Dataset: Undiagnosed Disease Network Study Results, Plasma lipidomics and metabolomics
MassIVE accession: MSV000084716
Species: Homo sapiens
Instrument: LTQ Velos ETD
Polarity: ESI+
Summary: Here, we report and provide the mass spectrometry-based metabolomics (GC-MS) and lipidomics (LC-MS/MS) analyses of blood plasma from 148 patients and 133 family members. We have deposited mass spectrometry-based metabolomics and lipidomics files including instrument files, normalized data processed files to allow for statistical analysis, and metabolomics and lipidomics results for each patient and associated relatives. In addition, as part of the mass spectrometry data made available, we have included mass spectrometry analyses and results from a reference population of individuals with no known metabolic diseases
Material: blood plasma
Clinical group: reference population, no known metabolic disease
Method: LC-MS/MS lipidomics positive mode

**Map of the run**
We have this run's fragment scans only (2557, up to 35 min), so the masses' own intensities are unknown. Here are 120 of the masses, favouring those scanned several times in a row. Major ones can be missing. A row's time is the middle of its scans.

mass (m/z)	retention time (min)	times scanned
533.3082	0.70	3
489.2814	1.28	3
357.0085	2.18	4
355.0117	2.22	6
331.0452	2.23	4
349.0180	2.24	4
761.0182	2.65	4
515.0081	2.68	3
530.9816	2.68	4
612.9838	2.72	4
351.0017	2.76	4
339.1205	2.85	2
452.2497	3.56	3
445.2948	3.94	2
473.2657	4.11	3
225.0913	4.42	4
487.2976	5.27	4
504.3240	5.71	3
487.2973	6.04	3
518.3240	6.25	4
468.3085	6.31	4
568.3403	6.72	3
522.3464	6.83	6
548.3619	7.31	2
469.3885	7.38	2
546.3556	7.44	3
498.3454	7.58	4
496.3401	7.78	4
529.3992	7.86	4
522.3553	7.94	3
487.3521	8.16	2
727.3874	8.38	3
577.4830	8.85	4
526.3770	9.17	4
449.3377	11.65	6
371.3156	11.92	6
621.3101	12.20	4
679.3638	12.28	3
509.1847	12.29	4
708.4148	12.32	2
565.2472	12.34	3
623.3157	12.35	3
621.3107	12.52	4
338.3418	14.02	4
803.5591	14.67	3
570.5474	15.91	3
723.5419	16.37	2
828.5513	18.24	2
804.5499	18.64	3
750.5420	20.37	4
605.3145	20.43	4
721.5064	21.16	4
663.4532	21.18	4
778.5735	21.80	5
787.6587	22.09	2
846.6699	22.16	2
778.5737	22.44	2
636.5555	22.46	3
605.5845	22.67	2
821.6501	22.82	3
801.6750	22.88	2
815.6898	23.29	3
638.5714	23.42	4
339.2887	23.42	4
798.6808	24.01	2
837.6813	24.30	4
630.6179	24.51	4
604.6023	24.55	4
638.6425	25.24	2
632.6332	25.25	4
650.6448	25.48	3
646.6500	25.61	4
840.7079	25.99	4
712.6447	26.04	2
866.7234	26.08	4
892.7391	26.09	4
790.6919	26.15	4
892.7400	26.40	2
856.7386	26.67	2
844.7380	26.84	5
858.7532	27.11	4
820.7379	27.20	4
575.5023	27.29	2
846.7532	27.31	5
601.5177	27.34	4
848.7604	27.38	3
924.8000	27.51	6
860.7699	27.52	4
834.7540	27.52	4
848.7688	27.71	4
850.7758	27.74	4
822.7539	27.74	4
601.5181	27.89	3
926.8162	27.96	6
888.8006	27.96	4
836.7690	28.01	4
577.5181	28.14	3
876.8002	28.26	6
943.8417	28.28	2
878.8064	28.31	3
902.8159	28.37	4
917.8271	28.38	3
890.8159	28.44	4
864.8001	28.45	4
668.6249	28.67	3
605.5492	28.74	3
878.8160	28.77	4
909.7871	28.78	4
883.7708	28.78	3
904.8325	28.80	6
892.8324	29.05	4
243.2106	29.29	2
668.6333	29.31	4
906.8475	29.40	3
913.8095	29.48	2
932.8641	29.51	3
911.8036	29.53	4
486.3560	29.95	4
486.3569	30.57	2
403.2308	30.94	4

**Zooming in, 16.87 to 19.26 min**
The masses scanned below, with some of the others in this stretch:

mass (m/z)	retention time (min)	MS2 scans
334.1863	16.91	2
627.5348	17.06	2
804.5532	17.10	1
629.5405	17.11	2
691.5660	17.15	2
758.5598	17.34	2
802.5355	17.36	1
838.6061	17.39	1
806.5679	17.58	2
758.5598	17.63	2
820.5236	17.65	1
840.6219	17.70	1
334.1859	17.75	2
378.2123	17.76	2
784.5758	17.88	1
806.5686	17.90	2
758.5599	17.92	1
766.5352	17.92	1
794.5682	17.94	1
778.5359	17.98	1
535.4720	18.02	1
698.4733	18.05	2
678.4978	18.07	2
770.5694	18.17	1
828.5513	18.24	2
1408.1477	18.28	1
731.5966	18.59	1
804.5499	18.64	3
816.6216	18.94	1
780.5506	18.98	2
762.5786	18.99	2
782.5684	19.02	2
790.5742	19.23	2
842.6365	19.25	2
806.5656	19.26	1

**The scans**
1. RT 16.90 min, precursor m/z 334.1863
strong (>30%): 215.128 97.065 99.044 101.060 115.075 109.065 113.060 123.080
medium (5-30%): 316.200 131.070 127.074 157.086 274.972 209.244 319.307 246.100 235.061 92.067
Ion formula probably C15H28NO7+. The call may need more than this one scan.
Peak assignments:
215.128 = C11H19O4+
157.086 = C8H13O3+
131.070 = C6H11O3+
123.080 = C8H11O+
115.075 = C6H11O2+
113.060 = C6H9O2+
109.065 = C7H9O+
101.060 = C5H9O2+
99.044 = C5H7O2+
97.065 = C6H9O+

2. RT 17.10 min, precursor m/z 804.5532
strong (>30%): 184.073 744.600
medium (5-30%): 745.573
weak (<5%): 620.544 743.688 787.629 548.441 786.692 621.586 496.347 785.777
phosphatidylcholine; PC 38:7; C46H78NO8P; [M+H]+.
Peak assignments:
184.073 = C5H15NO4P+

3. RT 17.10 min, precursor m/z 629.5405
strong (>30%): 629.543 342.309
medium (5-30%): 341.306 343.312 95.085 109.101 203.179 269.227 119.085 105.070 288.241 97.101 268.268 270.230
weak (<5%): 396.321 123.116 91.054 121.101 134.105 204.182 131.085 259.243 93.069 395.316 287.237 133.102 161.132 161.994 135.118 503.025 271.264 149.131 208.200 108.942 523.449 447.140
Ion formula probably C41H71O4+. Class: Glycerolipids. The selected precursor is its M+2 isotope peak.

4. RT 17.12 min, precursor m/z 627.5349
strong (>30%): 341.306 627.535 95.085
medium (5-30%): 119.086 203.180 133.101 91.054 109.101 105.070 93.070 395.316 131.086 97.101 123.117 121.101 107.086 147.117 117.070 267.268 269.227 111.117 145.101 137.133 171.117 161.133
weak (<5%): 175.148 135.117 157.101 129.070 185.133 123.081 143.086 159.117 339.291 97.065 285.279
Ion formula probably C41H71O4+.
Peak assignments:
627.535 = C41H71O4+ (precursor)
395.316 = C24H43O4+
341.306 = C21H41O3+
269.227 = C20H29+
267.268 = C18H35O+
203.180 = C15H23+
175.148 = C13H19+
171.117 = C13H15+
161.133 = C12H17+
157.101 = C12H13+
147.117 = C11H15+
145.101 = C11H13+
137.133 = C10H17+
135.117 = C10H15+
133.101 = C10H13+
131.086 = C10H11+
129.070 = C10H9+
123.117 = C9H15+
121.101 = C9H13+
119.086 = C9H11+
117.070 = C9H9+
111.117 = C8H15+
109.101 = C8H13+
107.086 = C8H11+
105.070 = C8H9+
97.101 = C7H13+
95.085 = C7H11+
93.070 = C7H9+
91.054 = C7H7+

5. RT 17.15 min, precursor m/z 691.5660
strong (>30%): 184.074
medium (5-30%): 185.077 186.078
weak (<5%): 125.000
Reads as inorganic or metal-containing ion. This scan alone may not settle the call.

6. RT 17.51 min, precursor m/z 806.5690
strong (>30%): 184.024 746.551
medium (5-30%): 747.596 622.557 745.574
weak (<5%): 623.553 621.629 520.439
Tentatively the lipid PC 38:6 (C46H80NO8P, [M+H]+).
Peak assignments:
746.551 = C44H77NO6P+ (loss of C2H4O2)
622.557 = C42H72NO2+
184.024 = C7H6NO5+

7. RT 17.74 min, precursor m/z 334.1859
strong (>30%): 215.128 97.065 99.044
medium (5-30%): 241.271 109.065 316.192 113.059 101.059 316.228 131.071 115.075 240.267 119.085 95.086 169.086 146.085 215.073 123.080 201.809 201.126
Ion formula probably C15H28NO7+. The call may need more than this one scan.
Peak assignments:
215.128 = C11H19O4+
169.086 = C9H13O3+
123.080 = C8H11O+
119.085 = C9H11+
115.075 = C6H11O2+
113.059 = C6H9O2+
109.065 = C7H9O+
101.059 = C5H9O2+
99.044 = C5H7O2+
97.065 = C6H9O+
95.086 = C7H11+

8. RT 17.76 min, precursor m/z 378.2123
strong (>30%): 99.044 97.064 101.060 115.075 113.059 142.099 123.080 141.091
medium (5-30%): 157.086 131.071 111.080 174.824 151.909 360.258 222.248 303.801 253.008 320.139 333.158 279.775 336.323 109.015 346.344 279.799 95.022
Ion formula probably C17H32NO8+. This scan alone may not settle the call.
Peak assignments:
157.086 = C8H13O3+
141.091 = C8H13O2+
131.071 = C6H11O3+
123.080 = C8H11O+
115.075 = C6H11O2+
113.059 = C6H9O2+
111.080 = C7H11O+
101.060 = C5H9O2+
99.044 = C5H7O2+
97.064 = C6H9O+

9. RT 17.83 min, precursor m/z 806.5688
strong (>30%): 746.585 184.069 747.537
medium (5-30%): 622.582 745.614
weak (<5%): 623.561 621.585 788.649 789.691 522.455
Likely formula C46H80NO8P ([M+H]+, ion C46H81NO8P+).

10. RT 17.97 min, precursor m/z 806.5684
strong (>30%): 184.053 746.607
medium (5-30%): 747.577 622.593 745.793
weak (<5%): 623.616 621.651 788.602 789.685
Ion formula probably C46H81NO8P+.
Peak assignments:
622.593 = C43H76NO+

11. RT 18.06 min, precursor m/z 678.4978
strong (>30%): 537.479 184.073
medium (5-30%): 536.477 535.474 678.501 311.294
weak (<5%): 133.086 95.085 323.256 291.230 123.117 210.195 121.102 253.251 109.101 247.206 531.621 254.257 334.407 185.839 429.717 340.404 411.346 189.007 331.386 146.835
Ion formula probably C36H71NO8P+. The selected precursor is its M+2 isotope peak.

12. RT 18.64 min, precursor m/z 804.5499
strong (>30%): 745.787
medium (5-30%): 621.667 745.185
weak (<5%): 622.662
Ion formula C44H80NNaO8P+; adduct and structure open. This scan alone may not settle the call. Some main peaks are unassigned, so the spectrum may be mixed.

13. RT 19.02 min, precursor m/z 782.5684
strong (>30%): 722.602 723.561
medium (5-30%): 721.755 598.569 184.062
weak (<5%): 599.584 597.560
Ion formula probably C44H81NO8P+. Some main peaks are unassigned, so the spectrum may be mixed.

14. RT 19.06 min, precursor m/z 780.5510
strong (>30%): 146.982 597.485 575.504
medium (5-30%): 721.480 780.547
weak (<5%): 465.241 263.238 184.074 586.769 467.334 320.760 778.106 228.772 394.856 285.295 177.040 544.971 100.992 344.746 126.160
Likely formula C42H80NO8P ([M+Na]+, ion C42H80NNaO8P+). Class: Glycerophospholipids.
Peak assignments:
780.547 = C42H80NNaO8P+ (precursor)
721.480 = C39H71NaO8P+ (loss of C3H9N)
575.504 = C37H67O4+
146.982 = C2H5NaO4P+

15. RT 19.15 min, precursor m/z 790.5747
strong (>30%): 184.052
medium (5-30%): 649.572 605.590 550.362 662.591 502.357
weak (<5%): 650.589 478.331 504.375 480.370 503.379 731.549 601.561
Ion formula probably C46H81NO7P+. This scan alone may not settle the call.

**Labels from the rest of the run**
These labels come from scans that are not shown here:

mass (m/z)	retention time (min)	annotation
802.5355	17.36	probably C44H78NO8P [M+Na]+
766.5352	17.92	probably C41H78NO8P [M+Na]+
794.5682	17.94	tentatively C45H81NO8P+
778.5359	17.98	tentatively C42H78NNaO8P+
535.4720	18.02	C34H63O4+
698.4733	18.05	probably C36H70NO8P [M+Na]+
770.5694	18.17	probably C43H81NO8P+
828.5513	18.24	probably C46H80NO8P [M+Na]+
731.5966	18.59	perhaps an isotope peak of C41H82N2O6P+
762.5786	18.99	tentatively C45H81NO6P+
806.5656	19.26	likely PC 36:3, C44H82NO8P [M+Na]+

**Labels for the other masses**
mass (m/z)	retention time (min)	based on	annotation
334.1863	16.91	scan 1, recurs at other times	tentatively C15H28NO7+ (perhaps background, or a peak's tail)
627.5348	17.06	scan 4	tentatively C41H71O4+
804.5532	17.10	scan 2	PC 38:7, C46H78NO8P [M+H]+
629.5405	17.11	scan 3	perhaps an isotope peak of C41H71O4+
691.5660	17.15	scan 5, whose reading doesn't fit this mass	unknown
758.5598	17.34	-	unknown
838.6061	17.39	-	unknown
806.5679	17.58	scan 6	tentatively PC 38:6, C46H80NO8P [M+H]+
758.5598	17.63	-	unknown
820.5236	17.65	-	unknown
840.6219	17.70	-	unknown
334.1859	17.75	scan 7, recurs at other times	tentatively C15H28NO7+ (perhaps background, or a peak's tail)
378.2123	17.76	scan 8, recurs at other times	tentatively C17H32NO8+ (perhaps background, or a peak's tail)
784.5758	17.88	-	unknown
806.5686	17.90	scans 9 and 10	probably C46H80NO8P [M+H]+
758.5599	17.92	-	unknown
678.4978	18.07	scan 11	perhaps an isotope peak of C36H71NO8P+
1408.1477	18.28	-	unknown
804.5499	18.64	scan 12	probably C44H80NNaO8P+ (the spectrum may be mixed)
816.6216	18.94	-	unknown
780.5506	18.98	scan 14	probably C42H80NO8P [M+Na]+
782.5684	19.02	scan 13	tentatively C44H81NO8P+ (the spectrum may be mixed)
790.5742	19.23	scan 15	tentatively C46H81NO7P+
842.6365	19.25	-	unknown